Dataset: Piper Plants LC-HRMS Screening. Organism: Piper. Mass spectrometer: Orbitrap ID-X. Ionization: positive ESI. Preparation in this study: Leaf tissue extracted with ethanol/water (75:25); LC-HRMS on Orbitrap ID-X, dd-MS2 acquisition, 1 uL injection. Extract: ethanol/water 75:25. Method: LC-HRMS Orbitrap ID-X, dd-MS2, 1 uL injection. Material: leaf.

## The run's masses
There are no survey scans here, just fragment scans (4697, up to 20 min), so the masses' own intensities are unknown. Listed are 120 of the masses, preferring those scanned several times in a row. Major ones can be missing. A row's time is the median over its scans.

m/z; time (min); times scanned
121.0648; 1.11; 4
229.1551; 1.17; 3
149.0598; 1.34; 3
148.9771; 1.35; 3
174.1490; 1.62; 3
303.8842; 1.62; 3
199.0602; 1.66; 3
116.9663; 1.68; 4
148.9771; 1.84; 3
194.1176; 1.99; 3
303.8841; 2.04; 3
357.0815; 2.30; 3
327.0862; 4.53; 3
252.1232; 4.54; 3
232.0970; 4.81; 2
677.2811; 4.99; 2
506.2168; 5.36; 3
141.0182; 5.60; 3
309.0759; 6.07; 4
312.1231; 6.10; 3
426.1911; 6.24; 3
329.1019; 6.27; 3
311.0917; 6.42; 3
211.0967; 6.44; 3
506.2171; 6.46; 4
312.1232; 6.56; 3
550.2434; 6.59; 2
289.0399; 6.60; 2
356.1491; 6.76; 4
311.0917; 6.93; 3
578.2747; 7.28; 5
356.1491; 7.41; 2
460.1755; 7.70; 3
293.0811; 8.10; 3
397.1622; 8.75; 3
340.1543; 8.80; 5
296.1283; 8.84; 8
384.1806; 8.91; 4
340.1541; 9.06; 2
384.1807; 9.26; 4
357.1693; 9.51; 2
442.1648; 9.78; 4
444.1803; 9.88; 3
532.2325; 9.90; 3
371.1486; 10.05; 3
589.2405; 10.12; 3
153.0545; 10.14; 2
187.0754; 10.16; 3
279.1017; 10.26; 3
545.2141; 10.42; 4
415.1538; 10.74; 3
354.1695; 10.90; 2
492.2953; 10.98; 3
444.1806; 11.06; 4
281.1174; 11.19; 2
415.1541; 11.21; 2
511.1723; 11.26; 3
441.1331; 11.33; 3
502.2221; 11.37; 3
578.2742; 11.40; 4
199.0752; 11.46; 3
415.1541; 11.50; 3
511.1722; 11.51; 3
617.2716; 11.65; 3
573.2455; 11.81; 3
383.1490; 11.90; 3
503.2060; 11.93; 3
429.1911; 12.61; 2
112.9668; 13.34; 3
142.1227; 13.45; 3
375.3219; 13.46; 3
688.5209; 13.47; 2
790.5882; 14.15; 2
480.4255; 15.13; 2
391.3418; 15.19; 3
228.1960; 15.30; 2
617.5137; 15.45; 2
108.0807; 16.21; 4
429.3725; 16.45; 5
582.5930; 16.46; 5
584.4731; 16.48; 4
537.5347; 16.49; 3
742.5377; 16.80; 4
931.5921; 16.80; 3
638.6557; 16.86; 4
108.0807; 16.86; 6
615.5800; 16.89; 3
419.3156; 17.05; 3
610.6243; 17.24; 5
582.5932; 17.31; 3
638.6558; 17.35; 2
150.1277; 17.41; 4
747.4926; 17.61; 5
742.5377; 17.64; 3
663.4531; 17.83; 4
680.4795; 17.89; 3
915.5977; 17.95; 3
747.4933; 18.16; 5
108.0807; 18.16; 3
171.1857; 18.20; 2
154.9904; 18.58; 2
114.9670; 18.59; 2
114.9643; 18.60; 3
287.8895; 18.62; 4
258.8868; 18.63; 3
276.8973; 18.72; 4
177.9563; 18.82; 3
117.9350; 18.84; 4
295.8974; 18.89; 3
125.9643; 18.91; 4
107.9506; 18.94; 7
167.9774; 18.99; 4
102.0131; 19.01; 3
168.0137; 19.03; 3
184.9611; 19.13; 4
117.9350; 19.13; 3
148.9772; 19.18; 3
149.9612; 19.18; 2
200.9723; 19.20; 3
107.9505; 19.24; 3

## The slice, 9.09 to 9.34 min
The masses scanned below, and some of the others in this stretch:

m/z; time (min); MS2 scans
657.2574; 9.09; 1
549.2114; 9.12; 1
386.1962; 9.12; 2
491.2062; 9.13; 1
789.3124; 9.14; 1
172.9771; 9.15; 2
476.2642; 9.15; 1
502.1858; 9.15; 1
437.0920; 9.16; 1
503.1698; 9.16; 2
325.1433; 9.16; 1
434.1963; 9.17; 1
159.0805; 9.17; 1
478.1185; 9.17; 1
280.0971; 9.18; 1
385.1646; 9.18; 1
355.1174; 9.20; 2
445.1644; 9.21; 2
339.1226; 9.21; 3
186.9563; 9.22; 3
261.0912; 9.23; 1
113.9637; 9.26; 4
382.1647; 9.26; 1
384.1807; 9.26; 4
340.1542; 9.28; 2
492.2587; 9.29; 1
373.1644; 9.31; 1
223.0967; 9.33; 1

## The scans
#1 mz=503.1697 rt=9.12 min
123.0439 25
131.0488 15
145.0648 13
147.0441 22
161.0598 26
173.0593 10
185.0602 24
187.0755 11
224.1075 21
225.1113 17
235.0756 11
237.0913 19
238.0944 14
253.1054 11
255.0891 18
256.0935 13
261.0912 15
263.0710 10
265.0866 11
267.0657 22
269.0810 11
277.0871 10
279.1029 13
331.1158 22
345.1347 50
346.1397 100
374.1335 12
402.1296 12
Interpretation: Ion formula probably C29H27O8+. A better scan would help confirm this.
Peak assignments: 402.1296 = C21H22O8+•; 346.1397 = C19H22O6+•; 269.0810 = C16H13O4+; 261.0912 = C18H13O2+; 256.0935 = C12H16O6+•; 237.0913 = C16H13O2+; 235.0756 = C16H11O2+; 225.1113 = C12H17O4+; 187.0755 = C12H11O2+; 185.0602 = C12H9O2+; 173.0593 = C11H9O2+; 161.0598 = C10H9O2+; 147.0441 = C9H7O2+; 145.0648 = C10H9O+; 131.0488 = C9H7O+; 123.0439 = C7H7O2+

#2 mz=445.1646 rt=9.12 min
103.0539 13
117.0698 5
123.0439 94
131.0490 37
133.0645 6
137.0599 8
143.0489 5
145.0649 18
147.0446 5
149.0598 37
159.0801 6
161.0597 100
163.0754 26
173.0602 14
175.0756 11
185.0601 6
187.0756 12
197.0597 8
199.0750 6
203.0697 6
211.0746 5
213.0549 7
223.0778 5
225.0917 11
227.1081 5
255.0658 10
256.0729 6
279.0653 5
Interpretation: Likely formula C27H24O6 ([M+H]+, ion C27H25O6+).
Peak assignments: 279.0653 = C17H11O4+; 213.0549 = C13H9O3+; 211.0746 = C14H11O2+; 203.0697 = C12H11O3+; 199.0750 = C13H11O2+; 197.0597 = C13H9O2+; 187.0756 = C12H11O2+; 185.0601 = C12H9O2+; 175.0756 = C11H11O2+; 173.0602 = C11H9O2+; 163.0754 = C10H11O2+; 161.0597 = C10H9O2+; 159.0801 = C11H11O+; 149.0598 = C9H9O2+; 147.0446 = C9H7O2+; 145.0649 = C10H9O+; 143.0489 = C10H7O+; 137.0599 = C8H9O2+; 133.0645 = C9H9O+; 131.0490 = C9H7O+; 123.0439 = C7H7O2+; 117.0698 = C9H9+; 103.0539 = C8H7+

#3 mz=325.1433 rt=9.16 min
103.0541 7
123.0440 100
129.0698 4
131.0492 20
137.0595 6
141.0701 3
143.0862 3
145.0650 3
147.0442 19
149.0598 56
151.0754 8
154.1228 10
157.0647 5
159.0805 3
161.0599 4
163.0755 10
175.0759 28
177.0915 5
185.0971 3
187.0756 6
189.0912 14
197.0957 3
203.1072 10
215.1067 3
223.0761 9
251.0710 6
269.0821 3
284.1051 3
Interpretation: Ion formula C20H21O4+; adduct and structure open.
Peak assignments: 203.1072 = C13H15O2+; 189.0912 = C12H13O2+; 187.0756 = C12H11O2+; 177.0915 = C11H13O2+; 175.0759 = C11H11O2+; 163.0755 = C10H11O2+; 157.0647 = C11H9O+; 151.0754 = C9H11O2+; 149.0598 = C9H9O2+; 147.0442 = C9H7O2+; 137.0595 = C8H9O2+; 131.0492 = C9H7O+; 129.0698 = C10H9+; 123.0440 = C7H7O2+; 103.0541 = C8H7+

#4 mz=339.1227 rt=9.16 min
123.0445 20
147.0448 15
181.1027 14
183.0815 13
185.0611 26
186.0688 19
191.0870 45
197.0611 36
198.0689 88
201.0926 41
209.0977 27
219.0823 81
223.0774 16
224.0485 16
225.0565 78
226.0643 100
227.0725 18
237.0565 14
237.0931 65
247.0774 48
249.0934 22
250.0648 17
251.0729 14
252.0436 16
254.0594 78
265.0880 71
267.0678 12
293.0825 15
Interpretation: Ion formula C20H19O5+; adduct and structure open. A better scan would help confirm this.

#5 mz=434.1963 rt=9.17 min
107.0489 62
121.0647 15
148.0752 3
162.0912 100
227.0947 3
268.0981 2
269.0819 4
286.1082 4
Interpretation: Likely formula C26H27NO5 ([M+H]+, ion C26H28NO5+).
Peak assignments: 162.0912 = C10H12NO+; 121.0647 = C8H9O+; 107.0489 = C7H7O+

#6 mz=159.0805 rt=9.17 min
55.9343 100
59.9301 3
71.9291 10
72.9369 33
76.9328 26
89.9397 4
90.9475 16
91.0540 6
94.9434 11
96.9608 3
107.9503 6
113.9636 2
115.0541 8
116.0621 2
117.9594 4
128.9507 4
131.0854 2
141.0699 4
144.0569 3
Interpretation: Likely inorganic or metal-containing ion.

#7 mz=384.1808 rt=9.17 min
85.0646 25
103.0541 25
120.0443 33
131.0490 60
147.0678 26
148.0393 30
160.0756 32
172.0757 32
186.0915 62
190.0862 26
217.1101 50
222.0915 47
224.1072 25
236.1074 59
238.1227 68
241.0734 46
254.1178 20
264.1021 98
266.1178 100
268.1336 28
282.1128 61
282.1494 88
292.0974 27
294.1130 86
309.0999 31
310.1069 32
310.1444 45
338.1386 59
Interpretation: Likely formula C22H25NO5 ([M+H]+, ion C22H26NO5+).
Peak assignments: 338.1386 = C20H20NO4+ (loss of C2H6O); 310.1069 = C18H16NO4+ (loss of C4H10O); 309.0999 = C18H15NO4+•; 282.1128 = C17H16NO3+; 268.1336 = C17H18NO2+; 266.1178 = C17H16NO2+; 264.1021 = C17H14NO2+; 254.1178 = C16H16NO2+; 241.0734 = C14H11NO3+•; 238.1227 = C16H16NO+; 236.1074 = C16H14NO+; 224.1072 = C15H14NO+; 222.0915 = C15H12NO+; 217.1101 = C13H15NO2+•; 190.0862 = C11H12NO2+; 186.0915 = C12H12NO+; 172.0757 = C11H10NO+; 160.0756 = C10H10NO+; 148.0393 = C8H6NO2+; 147.0678 = C9H9NO+•; 131.0490 = C9H7O+; 120.0443 = C7H6NO+; 103.0541 = C8H7+; 85.0646 = C5H9O+

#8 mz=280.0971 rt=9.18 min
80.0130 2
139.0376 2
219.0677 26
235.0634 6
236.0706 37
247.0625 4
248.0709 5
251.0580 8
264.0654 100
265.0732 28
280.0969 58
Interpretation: Ion formula C17H14NO3+; adduct and structure open.
Peak assignments: 280.0969 = C17H14NO3+ precursor; 265.0732 = C16H11NO3+•; 264.0654 = C16H10NO3+ (loss of CH4); 248.0709 = C16H10NO2+ (loss of CH4O); 236.0706 = C15H10NO2+ (loss of C2H4O); 219.0677 = C15H9NO+•

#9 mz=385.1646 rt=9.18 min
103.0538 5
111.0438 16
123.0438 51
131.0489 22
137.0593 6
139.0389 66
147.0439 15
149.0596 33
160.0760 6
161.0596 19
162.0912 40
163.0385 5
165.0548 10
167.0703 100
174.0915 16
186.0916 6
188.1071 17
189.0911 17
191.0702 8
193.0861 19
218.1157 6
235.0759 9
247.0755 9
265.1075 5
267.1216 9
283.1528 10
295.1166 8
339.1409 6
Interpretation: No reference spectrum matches. No formula scored well. By mass alone: 167.0703 C9H11O3+, 139.0389 C7H7O3+, 123.0438 C7H7O2+, 111.0438 C6H7O2+, 103.0538 C8H7+.

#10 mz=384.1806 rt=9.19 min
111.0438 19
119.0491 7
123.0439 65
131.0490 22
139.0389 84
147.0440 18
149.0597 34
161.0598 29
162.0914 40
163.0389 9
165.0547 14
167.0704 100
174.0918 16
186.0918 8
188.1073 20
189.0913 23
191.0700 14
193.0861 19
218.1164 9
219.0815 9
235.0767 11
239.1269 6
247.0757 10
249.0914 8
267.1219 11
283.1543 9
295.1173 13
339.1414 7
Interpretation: Ion formula probably C22H26NO5+.
Peak assignments: 267.1219 = C14H19O5+; 249.0914 = C17H13O2+; 239.1269 = C13H19O4+; 218.1164 = C13H16NO2+; 193.0861 = C11H13O3+; 191.0700 = C11H11O3+; 189.0913 = C12H13O2+; 188.1073 = C12H14NO+; 186.0918 = C12H12NO+; 174.0918 = C11H12NO+; 167.0704 = C9H11O3+; 165.0547 = C9H9O3+; 163.0389 = C9H7O3+; 162.0914 = C10H12NO+; 161.0598 = C10H9O2+; 149.0597 = C9H9O2+; 147.0440 = C9H7O2+; 139.0389 = C7H7O3+; 131.0490 = C9H7O+; 123.0439 = C7H7O2+; 119.0491 = C8H7O+; 111.0438 = C6H7O2+

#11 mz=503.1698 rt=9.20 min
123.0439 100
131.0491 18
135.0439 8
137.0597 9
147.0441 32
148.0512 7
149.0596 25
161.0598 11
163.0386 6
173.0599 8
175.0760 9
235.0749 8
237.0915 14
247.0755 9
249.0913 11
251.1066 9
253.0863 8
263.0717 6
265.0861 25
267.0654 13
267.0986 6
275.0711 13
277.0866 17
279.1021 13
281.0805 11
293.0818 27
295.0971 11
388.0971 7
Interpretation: Ion formula probably C29H27O8+.
Peak assignments: 281.0805 = C17H13O4+; 267.0654 = C16H11O4+; 265.0861 = C17H13O3+; 253.0863 = C16H13O3+; 251.1066 = C17H15O2+; 249.0913 = C17H13O2+; 247.0755 = C17H11O2+; 237.0915 = C16H13O2+; 235.0749 = C16H11O2+; 173.0599 = C11H9O2+; 163.0386 = C9H7O3+; 161.0598 = C10H9O2+; 149.0596 = C9H9O2+; 147.0441 = C9H7O2+; 137.0597 = C8H9O2+; 135.0439 = C8H7O2+; 131.0491 = C9H7O+; 123.0439 = C7H7O2+

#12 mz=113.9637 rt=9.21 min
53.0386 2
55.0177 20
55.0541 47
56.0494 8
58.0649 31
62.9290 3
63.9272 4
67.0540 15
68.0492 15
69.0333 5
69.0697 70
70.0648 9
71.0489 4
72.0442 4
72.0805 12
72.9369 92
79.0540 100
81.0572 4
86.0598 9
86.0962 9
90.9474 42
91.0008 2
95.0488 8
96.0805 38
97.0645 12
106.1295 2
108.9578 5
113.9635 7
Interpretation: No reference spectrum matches. No formula scored well.

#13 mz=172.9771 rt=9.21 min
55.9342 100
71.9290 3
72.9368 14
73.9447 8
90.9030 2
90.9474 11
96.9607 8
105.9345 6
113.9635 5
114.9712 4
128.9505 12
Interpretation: Likely inorganic or metal-containing ion.

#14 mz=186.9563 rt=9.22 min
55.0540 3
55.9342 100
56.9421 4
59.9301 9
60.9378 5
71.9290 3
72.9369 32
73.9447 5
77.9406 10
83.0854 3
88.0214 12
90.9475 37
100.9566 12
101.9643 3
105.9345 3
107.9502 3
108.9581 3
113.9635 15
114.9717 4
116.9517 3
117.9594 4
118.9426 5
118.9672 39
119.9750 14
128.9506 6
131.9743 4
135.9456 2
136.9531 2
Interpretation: Likely inorganic or metal-containing ion.

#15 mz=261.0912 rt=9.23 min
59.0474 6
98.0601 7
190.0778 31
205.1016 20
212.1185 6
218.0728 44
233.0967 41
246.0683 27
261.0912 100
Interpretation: Likely formula C18H12O2 ([M+H]+, ion C18H13O2+).
Peak assignments: 261.0912 = C18H13O2+ precursor; 218.0728 = C16H10O+•; 205.1016 = C16H13+ (loss of C2O2); 190.0778 = C15H10+•
Possible structures (probability): Dihydrotanshinone i, Cc1cccc2c3c(ccc12)C1=C(C(=O)C3=O)C(C)CO1 as [M+H-H2O]+ 0.17; 2,7-dimethylpyrene-4,5-dione, Cc1cc2ccc3cc(C)cc4c(=O)c(=O)c(c1)c2c34 as [M+H]+ 0.04; not listed 0.79

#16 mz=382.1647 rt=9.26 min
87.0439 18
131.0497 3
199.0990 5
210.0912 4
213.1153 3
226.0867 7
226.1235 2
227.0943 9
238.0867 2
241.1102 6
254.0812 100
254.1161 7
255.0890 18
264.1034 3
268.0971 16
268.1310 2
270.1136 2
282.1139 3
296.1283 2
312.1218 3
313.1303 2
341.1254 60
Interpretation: Likely formula C22H23NO5 ([M+H]+, ion C22H24NO5+).
Peak assignments: 341.1254 = C19H19NO5+•; 268.0971 = C16H14NO3+; 255.0890 = C15H13NO3+•; 254.1161 = C16H16NO2+; 254.0812 = C15H12NO3+; 226.0867 = C14H12NO2+; 87.0439 = C4H7O2+
Possible structures for C22H23NO5 [M+H]+ (probability): COC(=O)c1ccc2c(C3CCCCC3)c(-c3ccoc3)n(CC(=O)O)c2c1 0.21; not listed 0.79

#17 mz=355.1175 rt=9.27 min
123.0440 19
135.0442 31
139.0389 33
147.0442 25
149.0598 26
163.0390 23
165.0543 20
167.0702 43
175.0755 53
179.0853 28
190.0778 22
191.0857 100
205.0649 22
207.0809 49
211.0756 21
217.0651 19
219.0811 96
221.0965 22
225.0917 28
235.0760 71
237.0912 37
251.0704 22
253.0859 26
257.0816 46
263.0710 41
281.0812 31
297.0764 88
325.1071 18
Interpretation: Likely formula C20H18O6 ([M+H]+, ion C20H19O6+).
Peak assignments: 325.1071 = C19H17O5+ (loss of CH2O); 281.0812 = C17H13O4+ (loss of C3H6O2); 253.0859 = C16H13O3+; 251.0704 = C16H11O3+; 237.0912 = C16H13O2+; 221.0965 = C16H13O+; 217.0651 = C16H9O+; 211.0756 = C14H11O2+; 207.0809 = C15H11O+; 205.0649 = C15H9O+; 191.0857 = C15H11+; 190.0778 = C15H10+•; 179.0853 = C14H11+; 175.0755 = C11H11O2+; 167.0702 = C9H11O3+; 165.0543 = C9H9O3+; 163.0390 = C9H7O3+; 149.0598 = C9H9O2+; 147.0442 = C9H7O2+; 139.0389 = C7H7O3+; 135.0442 = C8H7O2+; 123.0440 = C7H7O2+
Possible structures for C20H18O6 [M+H]+ (probability): COc1cc(C=CC=O)cc(-c2cc(C=CC=O)cc(OC)c2O)c1O 0.41; COc1cc(C2Oc3c(OC)cc(C=CC=O)cc3C2C=O)ccc1O 0.18; CC=Cc1cc(OC)c2oc(-c3cc(O)c(O)c(OC)c3)c(C=O)c2c1 (in silico) 0.03; not listed 0.38

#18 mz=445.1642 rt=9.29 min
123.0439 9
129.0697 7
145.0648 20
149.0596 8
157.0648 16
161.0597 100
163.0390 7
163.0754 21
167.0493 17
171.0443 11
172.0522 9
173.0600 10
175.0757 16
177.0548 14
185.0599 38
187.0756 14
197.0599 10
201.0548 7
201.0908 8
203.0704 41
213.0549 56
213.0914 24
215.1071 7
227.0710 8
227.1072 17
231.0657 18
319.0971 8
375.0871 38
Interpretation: Likely formula C27H24O6 ([M+H]+, ion C27H25O6+). A better scan would help confirm this.
Peak assignments: 231.0657 = C13H11O4+; 227.1072 = C15H15O2+; 215.1071 = C14H15O2+; 213.0914 = C14H13O2+; 213.0549 = C13H9O3+; 203.0704 = C12H11O3+; 201.0908 = C13H13O2+; 201.0548 = C12H9O3+; 197.0599 = C13H9O2+; 187.0756 = C12H11O2+; 185.0599 = C12H9O2+; 177.0548 = C10H9O3+; 175.0757 = C11H11O2+; 173.0600 = C11H9O2+; 171.0443 = C11H7O2+; 167.0493 = C12H7O+; 163.0754 = C10H11O2+; 163.0390 = C9H7O3+; 161.0597 = C10H9O2+; 157.0648 = C11H9O+; 149.0596 = C9H9O2+; 145.0648 = C10H9O+; 129.0697 = C10H9+; 123.0439 = C7H7O2+

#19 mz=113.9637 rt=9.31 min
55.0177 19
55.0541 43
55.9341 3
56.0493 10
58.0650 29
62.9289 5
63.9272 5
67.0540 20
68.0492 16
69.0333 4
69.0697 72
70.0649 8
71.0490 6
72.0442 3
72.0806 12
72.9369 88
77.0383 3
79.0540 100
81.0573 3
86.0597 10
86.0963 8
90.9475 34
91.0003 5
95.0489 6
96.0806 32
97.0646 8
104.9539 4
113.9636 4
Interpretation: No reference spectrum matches. No formula scored well.

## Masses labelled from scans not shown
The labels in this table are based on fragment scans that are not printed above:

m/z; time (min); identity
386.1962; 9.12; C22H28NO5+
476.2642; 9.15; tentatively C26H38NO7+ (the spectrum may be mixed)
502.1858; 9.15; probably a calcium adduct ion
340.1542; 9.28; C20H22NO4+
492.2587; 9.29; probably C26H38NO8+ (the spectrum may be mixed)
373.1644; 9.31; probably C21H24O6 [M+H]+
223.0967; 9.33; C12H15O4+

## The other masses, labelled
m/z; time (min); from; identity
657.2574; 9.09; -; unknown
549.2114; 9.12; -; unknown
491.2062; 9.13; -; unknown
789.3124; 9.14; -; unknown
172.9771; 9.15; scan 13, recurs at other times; probably an inorganic or metal-containing ion (perhaps background, or a peak's tail)
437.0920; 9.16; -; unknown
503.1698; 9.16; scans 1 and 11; tentatively C29H27O8+
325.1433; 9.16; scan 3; C20H21O4+
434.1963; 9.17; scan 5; probably C26H27NO5 [M+H]+
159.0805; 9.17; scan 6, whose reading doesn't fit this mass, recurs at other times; unknown (perhaps background, or a peak's tail)
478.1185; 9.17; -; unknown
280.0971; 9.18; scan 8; C17H14NO3+
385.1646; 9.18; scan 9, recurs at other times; unknown (perhaps background, or a peak's tail)
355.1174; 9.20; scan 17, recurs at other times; probably C20H18O6 [M+H]+ (perhaps background, or a peak's tail)
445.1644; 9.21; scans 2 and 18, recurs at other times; probably C27H24O6 [M+H]+ (perhaps background, or a peak's tail)
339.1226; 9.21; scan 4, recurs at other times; probably C20H19O5+ (perhaps background, or a peak's tail)
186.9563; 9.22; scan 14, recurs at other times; probably an inorganic or metal-containing ion (perhaps background, or a peak's tail)
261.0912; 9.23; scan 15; probably C18H12O2 [M+H]+
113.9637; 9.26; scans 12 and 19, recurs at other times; unknown (perhaps background, or a peak's tail)
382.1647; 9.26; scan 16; probably C22H23NO5 [M+H]+
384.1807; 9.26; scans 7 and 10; probably C22H25NO5 [M+H]+